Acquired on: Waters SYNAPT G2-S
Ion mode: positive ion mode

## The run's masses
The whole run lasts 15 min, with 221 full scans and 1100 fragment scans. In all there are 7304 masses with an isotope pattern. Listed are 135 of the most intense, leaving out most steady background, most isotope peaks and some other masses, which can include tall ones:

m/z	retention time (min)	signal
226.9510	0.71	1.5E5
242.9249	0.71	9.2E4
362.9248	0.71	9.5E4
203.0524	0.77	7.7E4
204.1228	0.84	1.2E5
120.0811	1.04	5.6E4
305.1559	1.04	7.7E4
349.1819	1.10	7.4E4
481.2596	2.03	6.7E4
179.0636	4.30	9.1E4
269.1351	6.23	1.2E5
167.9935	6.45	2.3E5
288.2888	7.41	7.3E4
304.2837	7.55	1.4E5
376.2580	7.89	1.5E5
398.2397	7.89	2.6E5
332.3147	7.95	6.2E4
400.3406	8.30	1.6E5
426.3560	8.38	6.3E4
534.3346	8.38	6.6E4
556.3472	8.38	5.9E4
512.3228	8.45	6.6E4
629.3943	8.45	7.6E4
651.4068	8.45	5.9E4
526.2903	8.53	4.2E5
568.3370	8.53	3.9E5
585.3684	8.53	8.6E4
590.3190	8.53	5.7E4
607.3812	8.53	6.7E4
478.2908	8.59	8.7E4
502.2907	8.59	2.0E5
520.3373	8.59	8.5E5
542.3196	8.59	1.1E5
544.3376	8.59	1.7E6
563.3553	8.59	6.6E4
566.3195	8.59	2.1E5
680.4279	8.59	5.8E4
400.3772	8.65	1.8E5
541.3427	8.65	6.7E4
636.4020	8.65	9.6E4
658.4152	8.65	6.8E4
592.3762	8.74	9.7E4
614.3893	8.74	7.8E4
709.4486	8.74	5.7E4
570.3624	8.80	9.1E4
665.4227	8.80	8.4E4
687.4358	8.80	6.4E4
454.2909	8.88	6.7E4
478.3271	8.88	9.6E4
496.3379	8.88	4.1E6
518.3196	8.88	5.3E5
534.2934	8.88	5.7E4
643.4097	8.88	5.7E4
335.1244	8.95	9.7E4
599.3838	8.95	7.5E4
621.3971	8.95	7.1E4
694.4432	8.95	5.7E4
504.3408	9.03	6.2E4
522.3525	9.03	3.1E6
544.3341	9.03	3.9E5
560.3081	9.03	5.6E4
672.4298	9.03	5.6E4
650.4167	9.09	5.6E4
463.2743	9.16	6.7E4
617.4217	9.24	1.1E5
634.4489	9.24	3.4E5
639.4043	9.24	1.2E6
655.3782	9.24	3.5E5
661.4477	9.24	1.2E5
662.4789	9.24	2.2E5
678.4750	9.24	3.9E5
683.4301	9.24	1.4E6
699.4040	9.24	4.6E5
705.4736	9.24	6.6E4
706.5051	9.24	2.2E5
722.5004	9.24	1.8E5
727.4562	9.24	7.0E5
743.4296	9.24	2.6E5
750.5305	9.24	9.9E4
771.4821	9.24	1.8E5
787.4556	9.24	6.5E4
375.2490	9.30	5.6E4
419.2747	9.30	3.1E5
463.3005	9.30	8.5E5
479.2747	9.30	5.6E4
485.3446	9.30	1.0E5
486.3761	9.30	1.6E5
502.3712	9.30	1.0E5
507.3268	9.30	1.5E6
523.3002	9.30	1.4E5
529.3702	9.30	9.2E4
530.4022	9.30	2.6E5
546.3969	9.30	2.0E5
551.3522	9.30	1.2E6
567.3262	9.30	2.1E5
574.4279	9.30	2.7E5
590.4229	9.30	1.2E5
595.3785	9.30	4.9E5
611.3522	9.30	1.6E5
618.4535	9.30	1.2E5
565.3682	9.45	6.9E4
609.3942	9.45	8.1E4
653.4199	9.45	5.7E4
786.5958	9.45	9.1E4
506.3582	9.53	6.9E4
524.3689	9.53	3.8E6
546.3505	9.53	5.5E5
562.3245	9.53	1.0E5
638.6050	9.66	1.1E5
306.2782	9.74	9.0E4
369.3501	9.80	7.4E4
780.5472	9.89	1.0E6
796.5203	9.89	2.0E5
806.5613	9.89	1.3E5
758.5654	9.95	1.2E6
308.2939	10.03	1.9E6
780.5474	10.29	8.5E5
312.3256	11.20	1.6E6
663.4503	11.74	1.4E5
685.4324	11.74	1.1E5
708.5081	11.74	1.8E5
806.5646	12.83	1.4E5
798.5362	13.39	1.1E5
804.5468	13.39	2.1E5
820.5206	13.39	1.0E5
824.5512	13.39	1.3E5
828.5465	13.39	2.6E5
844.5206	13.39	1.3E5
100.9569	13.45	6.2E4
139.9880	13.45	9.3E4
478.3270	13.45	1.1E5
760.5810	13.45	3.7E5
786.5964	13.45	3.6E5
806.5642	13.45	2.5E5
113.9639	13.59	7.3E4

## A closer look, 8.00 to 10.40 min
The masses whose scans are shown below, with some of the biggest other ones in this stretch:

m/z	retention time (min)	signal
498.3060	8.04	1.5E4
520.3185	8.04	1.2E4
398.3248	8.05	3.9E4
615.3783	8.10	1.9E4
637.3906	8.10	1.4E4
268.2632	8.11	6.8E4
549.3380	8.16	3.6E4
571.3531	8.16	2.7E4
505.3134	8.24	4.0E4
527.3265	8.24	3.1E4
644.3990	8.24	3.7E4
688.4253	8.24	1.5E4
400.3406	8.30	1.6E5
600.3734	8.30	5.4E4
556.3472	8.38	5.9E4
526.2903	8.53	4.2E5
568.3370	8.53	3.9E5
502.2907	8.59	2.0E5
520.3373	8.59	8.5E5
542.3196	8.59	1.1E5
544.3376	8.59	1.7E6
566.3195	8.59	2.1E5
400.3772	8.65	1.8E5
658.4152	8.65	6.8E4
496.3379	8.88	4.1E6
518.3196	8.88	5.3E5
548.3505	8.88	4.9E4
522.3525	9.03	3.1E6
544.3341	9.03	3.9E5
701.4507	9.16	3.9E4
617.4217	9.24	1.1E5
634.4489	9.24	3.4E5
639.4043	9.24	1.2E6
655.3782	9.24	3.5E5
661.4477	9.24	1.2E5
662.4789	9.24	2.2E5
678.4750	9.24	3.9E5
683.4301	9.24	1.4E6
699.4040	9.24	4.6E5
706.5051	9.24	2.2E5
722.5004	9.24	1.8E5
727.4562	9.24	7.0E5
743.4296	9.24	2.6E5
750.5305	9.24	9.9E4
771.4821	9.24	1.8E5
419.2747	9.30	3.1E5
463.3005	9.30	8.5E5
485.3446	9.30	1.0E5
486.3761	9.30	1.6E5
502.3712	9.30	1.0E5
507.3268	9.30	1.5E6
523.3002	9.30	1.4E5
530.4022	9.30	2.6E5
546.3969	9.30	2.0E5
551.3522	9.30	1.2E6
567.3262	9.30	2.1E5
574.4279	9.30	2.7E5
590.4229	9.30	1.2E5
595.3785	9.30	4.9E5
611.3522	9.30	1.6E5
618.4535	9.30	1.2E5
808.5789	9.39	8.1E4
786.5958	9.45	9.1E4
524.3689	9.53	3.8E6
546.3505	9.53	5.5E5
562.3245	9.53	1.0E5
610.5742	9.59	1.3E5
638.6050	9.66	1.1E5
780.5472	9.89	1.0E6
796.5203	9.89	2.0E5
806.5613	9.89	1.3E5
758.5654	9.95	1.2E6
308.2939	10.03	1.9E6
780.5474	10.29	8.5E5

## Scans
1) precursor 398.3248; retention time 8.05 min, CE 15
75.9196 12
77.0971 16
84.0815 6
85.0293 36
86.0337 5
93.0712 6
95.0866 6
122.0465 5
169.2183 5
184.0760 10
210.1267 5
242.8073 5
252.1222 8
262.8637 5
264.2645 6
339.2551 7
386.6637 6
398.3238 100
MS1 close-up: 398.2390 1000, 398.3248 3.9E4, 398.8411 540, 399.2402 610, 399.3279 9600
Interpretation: Best ion formula, uncertain: C23H44NO4+.

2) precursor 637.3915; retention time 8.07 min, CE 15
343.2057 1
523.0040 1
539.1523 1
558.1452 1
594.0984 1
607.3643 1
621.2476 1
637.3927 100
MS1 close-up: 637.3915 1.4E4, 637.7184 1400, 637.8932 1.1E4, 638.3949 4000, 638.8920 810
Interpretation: Likely multiply charged ion. Another ion of the same compound would help confirm this. (p = 0.90) The spectrum may be mixed.

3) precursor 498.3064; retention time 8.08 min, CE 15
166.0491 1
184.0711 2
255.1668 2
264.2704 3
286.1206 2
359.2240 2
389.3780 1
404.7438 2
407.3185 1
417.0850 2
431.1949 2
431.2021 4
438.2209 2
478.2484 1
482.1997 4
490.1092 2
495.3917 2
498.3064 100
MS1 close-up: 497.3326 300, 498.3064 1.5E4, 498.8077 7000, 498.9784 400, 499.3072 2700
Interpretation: Likely multiply charged ion. Another ion of the same compound would help confirm this. (p = 0.90)

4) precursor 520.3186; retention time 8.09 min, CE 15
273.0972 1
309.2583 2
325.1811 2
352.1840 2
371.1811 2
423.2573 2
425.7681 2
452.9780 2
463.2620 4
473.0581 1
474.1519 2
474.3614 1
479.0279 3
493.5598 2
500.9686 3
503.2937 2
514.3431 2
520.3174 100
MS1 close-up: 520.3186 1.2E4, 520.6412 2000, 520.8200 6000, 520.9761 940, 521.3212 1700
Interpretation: Best ion formula, uncertain: C26H49NO7P+. What was isolated is the M+2 isotope of that ion. The spectrum may be mixed.

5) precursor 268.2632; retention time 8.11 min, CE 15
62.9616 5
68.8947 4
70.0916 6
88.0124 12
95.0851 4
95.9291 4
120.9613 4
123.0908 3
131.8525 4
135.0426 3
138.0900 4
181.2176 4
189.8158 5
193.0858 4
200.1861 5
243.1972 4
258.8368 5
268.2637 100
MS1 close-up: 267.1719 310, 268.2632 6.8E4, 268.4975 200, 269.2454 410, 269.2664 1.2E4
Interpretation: Unknown.

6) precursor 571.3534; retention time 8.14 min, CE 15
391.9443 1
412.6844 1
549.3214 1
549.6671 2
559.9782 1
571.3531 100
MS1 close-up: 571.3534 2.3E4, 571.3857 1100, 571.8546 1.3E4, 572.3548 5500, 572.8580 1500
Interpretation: Likely multiply charged ion. Another ion of the same compound would help confirm this. (p = 0.90)

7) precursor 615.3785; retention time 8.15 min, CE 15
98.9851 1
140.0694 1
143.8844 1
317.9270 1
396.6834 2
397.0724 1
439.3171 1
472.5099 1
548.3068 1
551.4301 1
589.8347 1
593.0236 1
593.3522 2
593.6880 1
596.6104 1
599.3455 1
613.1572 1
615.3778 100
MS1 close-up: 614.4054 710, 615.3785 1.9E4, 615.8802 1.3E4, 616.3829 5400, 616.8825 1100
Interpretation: Likely multiply charged ion. Another ion of the same compound would help confirm this. (p = 0.90)

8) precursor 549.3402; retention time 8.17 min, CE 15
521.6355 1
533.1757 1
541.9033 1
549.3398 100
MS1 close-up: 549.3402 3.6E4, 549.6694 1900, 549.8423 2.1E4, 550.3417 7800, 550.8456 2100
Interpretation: Likely multiply charged ion. Another ion of the same compound would help confirm this. (p = 0.90)

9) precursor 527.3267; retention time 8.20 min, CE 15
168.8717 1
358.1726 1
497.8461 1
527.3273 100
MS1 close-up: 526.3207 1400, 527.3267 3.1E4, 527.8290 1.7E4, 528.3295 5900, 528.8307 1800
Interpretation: Likely multiply charged ion. Another ion of the same compound would help confirm this. (p = 0.90)

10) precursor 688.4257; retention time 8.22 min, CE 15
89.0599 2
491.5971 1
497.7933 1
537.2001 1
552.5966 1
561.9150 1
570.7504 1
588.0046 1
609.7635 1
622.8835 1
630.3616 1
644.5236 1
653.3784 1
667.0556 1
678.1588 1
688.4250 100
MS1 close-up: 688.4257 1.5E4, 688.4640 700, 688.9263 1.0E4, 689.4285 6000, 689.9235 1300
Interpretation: Likely multiply charged ion. Another ion of the same compound would help confirm this. (p = 0.90) The spectrum may be mixed.

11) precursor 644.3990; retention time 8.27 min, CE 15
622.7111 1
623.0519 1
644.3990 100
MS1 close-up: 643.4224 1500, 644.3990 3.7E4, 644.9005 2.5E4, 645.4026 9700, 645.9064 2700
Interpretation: Likely multiply charged ion. Another ion of the same compound would help confirm this. (p = 0.90)

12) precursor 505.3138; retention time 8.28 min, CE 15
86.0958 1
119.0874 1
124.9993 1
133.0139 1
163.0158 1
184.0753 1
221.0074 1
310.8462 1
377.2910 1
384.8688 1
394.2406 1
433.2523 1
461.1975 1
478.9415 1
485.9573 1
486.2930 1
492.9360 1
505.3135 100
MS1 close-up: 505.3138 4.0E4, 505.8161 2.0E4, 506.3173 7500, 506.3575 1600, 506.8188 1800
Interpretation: Likely multiply charged ion. Another ion of the same compound would help confirm this. (p = 0.90)

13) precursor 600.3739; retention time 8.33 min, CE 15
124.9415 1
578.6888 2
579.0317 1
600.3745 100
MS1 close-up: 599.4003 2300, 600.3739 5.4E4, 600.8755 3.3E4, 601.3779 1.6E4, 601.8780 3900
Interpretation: Likely multiply charged ion. Another ion of the same compound would help confirm this. (p = 0.90)

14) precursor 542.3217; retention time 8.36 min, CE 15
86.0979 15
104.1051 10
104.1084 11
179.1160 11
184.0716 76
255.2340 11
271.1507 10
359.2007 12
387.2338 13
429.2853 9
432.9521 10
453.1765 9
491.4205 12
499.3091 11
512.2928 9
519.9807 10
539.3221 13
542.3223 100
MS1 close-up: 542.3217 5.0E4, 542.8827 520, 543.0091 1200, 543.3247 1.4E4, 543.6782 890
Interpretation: Best ion formula, uncertain: C28H49NO7P+. A better scan would help confirm this.

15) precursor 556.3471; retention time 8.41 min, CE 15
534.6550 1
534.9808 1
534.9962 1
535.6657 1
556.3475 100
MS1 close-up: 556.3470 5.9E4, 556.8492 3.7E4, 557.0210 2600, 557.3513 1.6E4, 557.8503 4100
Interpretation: Likely multiply charged ion. Another ion of the same compound would help confirm this. (p = 0.90)

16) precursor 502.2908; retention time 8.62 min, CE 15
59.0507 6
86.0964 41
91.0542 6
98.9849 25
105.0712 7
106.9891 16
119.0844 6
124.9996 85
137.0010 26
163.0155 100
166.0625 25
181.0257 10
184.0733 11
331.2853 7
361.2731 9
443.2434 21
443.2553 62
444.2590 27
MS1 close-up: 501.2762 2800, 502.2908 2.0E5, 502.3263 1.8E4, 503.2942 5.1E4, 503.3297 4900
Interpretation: Best ion formula, uncertain: C25H45NO7P+. (p = 0.70). Class: Glycerophospholipids.
Peak assignments: 86.0964 C5H12N+; 91.0542 C7H7+; 98.9849 H4O4P+; 105.0712 C8H9+; 106.9891 C2H4O3P+; 124.9996 C2H6O4P+; 137.0010 C3H6O4P+; 163.0155 C5H8O4P+; 166.0625 C5H13NO3P+; 181.0257 C5H10O5P+; 184.0733 C5H15NO4P+; 331.2853 C19H39O4+; 361.2731 C23H37O3+; 443.2434 C22H38NO6P+•; 443.2553 C23H40O6P+

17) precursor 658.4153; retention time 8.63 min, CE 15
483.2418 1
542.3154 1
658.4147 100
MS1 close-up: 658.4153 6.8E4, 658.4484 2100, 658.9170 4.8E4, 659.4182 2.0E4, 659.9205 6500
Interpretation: Likely multiply charged ion. Another ion of the same compound would help confirm this. (p = 0.90)

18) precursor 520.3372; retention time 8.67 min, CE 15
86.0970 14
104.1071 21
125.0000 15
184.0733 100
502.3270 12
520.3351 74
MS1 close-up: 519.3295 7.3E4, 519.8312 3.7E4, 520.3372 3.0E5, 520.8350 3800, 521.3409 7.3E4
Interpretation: Fragments are those of a lysophosphatidylcholine. Mass fits LPC 18:2, C26H50NO7P, as [M+H]+.
Peak assignments: 86.0970 C5H12N+; 104.1071 C5H14NO+; 125.0000 C2H6O4P+; 184.0733 C5H15NO4P+; 502.3270 C26H49NO6P+; 520.3351 C26H51NO7P+ (precursor)

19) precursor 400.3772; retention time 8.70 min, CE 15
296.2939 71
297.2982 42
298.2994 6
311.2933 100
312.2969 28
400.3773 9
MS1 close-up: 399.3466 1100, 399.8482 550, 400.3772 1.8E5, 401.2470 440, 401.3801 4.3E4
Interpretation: Best ion formula, uncertain: C24H50NO3+. (p = 0.72).
Peak assignments: 296.2939 C19H38NO+; 311.2933 C20H39O2+; 400.3773 C24H50NO3+ (precursor)

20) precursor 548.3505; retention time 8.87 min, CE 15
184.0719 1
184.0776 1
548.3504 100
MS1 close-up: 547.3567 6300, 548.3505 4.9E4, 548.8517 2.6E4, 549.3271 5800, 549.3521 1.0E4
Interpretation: Best ion formula, uncertain: C28H53NO7P+. What was isolated is the M+2 isotope of that ion.

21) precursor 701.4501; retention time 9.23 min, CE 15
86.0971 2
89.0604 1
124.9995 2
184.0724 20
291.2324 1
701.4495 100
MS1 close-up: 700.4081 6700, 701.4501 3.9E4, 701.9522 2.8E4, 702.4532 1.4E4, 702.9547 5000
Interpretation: No annotation. The spectrum may be mixed.

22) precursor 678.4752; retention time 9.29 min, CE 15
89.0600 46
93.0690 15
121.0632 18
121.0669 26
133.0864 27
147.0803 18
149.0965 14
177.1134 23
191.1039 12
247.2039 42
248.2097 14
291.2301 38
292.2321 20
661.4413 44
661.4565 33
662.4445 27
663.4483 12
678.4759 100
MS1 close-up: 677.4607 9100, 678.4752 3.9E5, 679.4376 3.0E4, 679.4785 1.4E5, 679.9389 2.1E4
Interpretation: Best ion formula, uncertain: C35H68NO11+.

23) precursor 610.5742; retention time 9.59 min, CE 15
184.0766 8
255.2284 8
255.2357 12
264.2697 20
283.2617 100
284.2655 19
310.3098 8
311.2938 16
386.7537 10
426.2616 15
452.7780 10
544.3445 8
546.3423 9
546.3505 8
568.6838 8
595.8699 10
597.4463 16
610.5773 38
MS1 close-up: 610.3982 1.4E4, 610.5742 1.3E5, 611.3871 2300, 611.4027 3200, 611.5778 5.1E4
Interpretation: Best ion formula, uncertain: C38H76NO4+. (p = 0.79).
Ranked candidates for C38H76NO4 [M]+: 0.14 bis(2-hexadecanoyloxyethyl)-dimethylazanium, CCCCCCCCCCCCCCCC(=O)OCC[N+](C)(C)CCOC(=O)CCCCCCCCCCCCCCC; 0.86 other
Peak assignments: 264.2697 C18H34N+; 283.2617 C18H35O2+; 310.3098 C20H40NO+; 311.2938 C20H39O2+; 610.5773 C38H76NO4+ (precursor)

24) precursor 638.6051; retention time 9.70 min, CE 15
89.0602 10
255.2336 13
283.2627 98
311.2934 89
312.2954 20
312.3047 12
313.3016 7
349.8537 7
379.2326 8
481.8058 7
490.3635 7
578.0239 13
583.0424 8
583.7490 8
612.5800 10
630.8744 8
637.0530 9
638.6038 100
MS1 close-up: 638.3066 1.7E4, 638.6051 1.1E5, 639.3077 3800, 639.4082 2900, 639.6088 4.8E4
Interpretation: Formula candidates: C40H80NO4+ 0.72. Assuming C40H80NO4+: assigned ions: 311.2934 C20H39O2+, 283.2627 C18H35O2+, 255.2336 C16H31O2+.

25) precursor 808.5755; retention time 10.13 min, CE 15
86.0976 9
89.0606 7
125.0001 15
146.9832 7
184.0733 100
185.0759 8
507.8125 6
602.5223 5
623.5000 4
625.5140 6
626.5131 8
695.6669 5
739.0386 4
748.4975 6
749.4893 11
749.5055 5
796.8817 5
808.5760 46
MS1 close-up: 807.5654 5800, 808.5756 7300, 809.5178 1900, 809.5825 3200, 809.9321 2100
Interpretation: Best ion formula, uncertain: C44H84NNaO8P+. (p = 0.87) Class: Glycerophospholipids. A better scan would help confirm this. The spectrum may be mixed.
Peak assignments: 86.0976 C5H12N+; 146.9832 C4H4O4P+; 749.5055 C41H75NaO8P+; 808.5760 C44H84NNaO8P+ (precursor)

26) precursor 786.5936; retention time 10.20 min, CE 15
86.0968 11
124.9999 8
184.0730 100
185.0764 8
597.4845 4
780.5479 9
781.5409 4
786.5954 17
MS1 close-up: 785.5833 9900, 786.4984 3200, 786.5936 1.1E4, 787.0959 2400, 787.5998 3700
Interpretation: Composition C44H85NO8P+; not identified further. (p = 1.00). Class: Glycerophospholipids.
Peak assignments: 86.0968 C5H12N+; 124.9999 C2H6O4P+; 184.0730 C5H15NO4P+; 597.4845 C32H70O7P+; 786.5954 C44H85NO8P+ (precursor)

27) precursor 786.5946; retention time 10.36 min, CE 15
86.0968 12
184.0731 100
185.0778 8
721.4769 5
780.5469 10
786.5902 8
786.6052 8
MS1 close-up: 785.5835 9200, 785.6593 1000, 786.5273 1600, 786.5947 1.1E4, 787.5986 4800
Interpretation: Composition C44H85NO8P+; not identified further. (p = 0.94) Class: Glycerophospholipids. A better scan would help confirm this. The spectrum may be mixed.
Peak assignments: 86.0968 C5H12N+; 184.0731 C5H15NO4P+; 786.6052 C44H85NO8P+ (precursor)

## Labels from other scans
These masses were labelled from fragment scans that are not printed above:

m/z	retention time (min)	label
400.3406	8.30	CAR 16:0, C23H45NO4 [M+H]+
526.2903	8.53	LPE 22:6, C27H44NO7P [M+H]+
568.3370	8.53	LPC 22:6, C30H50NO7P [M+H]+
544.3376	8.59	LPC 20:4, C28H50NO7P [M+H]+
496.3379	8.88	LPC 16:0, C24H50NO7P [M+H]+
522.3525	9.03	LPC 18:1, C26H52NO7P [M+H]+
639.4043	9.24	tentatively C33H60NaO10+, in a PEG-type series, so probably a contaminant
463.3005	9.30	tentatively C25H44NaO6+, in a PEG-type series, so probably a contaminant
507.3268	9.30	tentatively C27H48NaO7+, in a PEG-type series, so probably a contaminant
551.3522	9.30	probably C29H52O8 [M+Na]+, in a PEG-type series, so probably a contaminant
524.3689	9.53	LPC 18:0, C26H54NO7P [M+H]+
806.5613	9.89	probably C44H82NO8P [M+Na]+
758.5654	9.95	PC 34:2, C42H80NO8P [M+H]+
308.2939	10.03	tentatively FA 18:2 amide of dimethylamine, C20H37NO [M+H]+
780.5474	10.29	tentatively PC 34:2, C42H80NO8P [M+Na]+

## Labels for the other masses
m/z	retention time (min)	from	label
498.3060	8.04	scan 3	probably a multiply charged ion, in a PEG-type series, so probably a contaminant
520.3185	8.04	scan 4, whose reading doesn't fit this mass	probably a PEG-type polymer or detergent, one of a series with steps of C2H4O
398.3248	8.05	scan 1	tentatively C23H44NO4+
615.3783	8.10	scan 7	probably a multiply charged ion, in a PEG-type series, so probably a contaminant
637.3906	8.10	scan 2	probably a multiply charged ion
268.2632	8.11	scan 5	unassigned
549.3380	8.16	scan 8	probably a multiply charged ion, in a PEG-type series, so probably a contaminant
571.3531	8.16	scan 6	probably a multiply charged ion, in a PEG-type series, so probably a contaminant
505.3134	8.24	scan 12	probably a multiply charged ion, in a PEG-type series, so probably a contaminant
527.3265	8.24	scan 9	probably a multiply charged ion, in a PEG-type series, so probably a contaminant
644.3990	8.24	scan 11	probably a multiply charged ion, in a PEG-type series, so probably a contaminant
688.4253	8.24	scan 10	probably a multiply charged ion, in a PEG-type series, so probably a contaminant
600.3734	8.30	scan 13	probably a multiply charged ion, in a PEG-type series, so probably a contaminant
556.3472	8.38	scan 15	probably a multiply charged ion, in a PEG-type series, so probably a contaminant
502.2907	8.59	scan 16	tentatively C25H45NO7P+
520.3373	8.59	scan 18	LPC 18:2, C26H50NO7P [M+H]+
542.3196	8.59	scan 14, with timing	tentatively C28H49NO7P+, though it may just be [M+Na]+ of the molecule that gives 520.3373 (LPC 18:2)
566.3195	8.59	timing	probably [M+Na]+ of the molecule that gives 544.3376 (LPC 20:4)
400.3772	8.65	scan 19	tentatively C24H50NO3+
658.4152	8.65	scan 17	probably a multiply charged ion, in a PEG-type series, so probably a contaminant
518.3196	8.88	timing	probably [M+Na]+ of the molecule that gives 496.3379 (LPC 16:0)
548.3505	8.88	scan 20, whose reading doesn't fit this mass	probably a PEG-type polymer or detergent, one of a series with steps of C2H4O
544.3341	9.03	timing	probably [M+Na]+ of the molecule that gives 522.3525 (LPC 18:1)
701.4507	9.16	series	probably a PEG-type polymer or detergent, one of a series with steps of C2H4O
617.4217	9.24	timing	probably [M+H]+ of the molecule that gives 639.4043 (tentatively C33H60O10), in a PEG-type series, so probably a contaminant
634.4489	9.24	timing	probably [M+NH4]+ of the molecule that gives 639.4043 (tentatively C33H60O10), in a PEG-type series, so probably a contaminant
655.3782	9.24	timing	probably [M+K]+ of the molecule that gives 639.4043 (tentatively C33H60O10), in a PEG-type series, so probably a contaminant
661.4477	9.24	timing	probably [M+H]+ of the molecule that gives 678.4750 (tentatively C35H64O11), in a PEG-type series, so probably a contaminant
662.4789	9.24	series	probably a PEG-type polymer or detergent, one of a series with steps of C2H4O
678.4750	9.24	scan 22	tentatively C35H68NO11+, which with 661.4477, 683.4301 and 699.4040 fits [M+NH4]+ of C35H64O11, in a PEG-type series, so probably a contaminant
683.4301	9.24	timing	probably [M+Na]+ of the molecule that gives 678.4750 (tentatively C35H64O11), in a PEG-type series, so probably a contaminant
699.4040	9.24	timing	probably [M+K]+ of the molecule that gives 678.4750 (tentatively C35H64O11), in a PEG-type series, so probably a contaminant
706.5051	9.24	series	probably a PEG-type polymer or detergent, one of a series with steps of C2H4O
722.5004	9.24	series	probably a PEG-type polymer or detergent, one of a series with steps of C2H4O
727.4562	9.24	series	probably a PEG-type polymer or detergent, one of a series with steps of C2H4O
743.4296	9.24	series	probably a PEG-type polymer or detergent, one of a series with steps of C2H4O
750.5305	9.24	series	probably a PEG-type polymer or detergent, one of a series with steps of C2H4O
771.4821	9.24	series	probably a PEG-type polymer or detergent, one of a series with steps of C2H4O
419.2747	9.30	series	probably a PEG-type polymer or detergent, one of a series with steps of C2H4O
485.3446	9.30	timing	probably [M+H]+ of the molecule that gives 507.3268 (tentatively C27H48O7), in a PEG-type series, so probably a contaminant
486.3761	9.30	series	probably a PEG-type polymer or detergent, one of a series with steps of C2H4O
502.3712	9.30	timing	probably [M+NH4]+ of the molecule that gives 507.3268 (tentatively C27H48O7), in a PEG-type series, so probably a contaminant
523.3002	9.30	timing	probably [M+K]+ of the molecule that gives 507.3268 (tentatively C27H48O7), in a PEG-type series, so probably a contaminant
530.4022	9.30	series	probably a PEG-type polymer or detergent, one of a series with steps of C2H4O
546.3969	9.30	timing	probably [M+NH4]+ of the molecule that gives 551.3522 (C29H52O8), in a PEG-type series, so probably a contaminant
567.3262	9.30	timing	probably [M+K]+ of the molecule that gives 551.3522 (C29H52O8), in a PEG-type series, so probably a contaminant
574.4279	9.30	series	probably a PEG-type polymer or detergent, one of a series with steps of C2H4O
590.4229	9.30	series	probably a PEG-type polymer or detergent, one of a series with steps of C2H4O
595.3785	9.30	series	probably a PEG-type polymer or detergent, one of a series with steps of C2H4O
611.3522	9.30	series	probably a PEG-type polymer or detergent, one of a series with steps of C2H4O
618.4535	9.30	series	probably a PEG-type polymer or detergent, one of a series with steps of C2H4O
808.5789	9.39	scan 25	tentatively C44H84NNaO8P+ (the spectrum may be mixed)
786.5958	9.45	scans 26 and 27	C44H85NO8P+
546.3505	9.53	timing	probably [M+Na]+ of the molecule that gives 524.3689 (LPC 18:0)
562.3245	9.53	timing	probably [M+K]+ of the molecule that gives 524.3689 (LPC 18:0)
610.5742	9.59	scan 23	tentatively C38H76NO4+
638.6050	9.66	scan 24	unassigned
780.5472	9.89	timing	probably [M+Na]+ of the molecule that gives 758.5654 (PC 34:2)
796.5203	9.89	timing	probably [M+K]+ of the molecule that gives 758.5654 (PC 34:2)

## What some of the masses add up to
- At 8.59 min, 2 masses probably come from one molecule, LPC 20:4 (C28H50NO7P): 544.3376 [M+H]+ and 566.3195 [M+Na]+.
- At 8.88 min, 2 masses probably come from one molecule, LPC 16:0 (C24H50NO7P): 496.3379 [M+H]+ and 518.3196 [M+Na]+.
- At 9.03 min, 2 masses probably come from one molecule, LPC 18:1 (C26H52NO7P): 522.3525 [M+H]+ and 544.3341 [M+Na]+.
- At 9.24 min, 4 masses probably come from one molecule, C35H64O11, in a PEG-type series, so probably a contaminant: 678.4750 [M+NH4]+, 661.4477 [M+H]+, 683.4301 [M+Na]+ and 699.4040 [M+K]+.
- At 9.24 min, 4 masses probably come from one molecule, C33H60O10, in a PEG-type series, so probably a contaminant: 639.4043 [M+Na]+, 617.4217 [M+H]+, 634.4489 [M+NH4]+ and 655.3782 [M+K]+.
- At 9.30 min, 3 masses probably come from one molecule, C29H52O8, in a PEG-type series, so probably a contaminant: 551.3522 [M+Na]+, 546.3969 [M+NH4]+ and 567.3262 [M+K]+.
- At 9.30 min, 4 masses probably come from one molecule, C27H48O7, in a PEG-type series, so probably a contaminant: 507.3268 [M+Na]+, 485.3446 [M+H]+, 502.3712 [M+NH4]+ and 523.3002 [M+K]+.
- At 9.53 min, 3 masses probably come from one molecule, LPC 18:0 (C26H54NO7P): 524.3689 [M+H]+, 546.3505 [M+Na]+ and 562.3245 [M+K]+.
- At 9.95 min, 3 masses probably come from one molecule, PC 34:2 (C42H80NO8P): 758.5654 [M+H]+, 780.5472 [M+Na]+ and 796.5203 [M+K]+.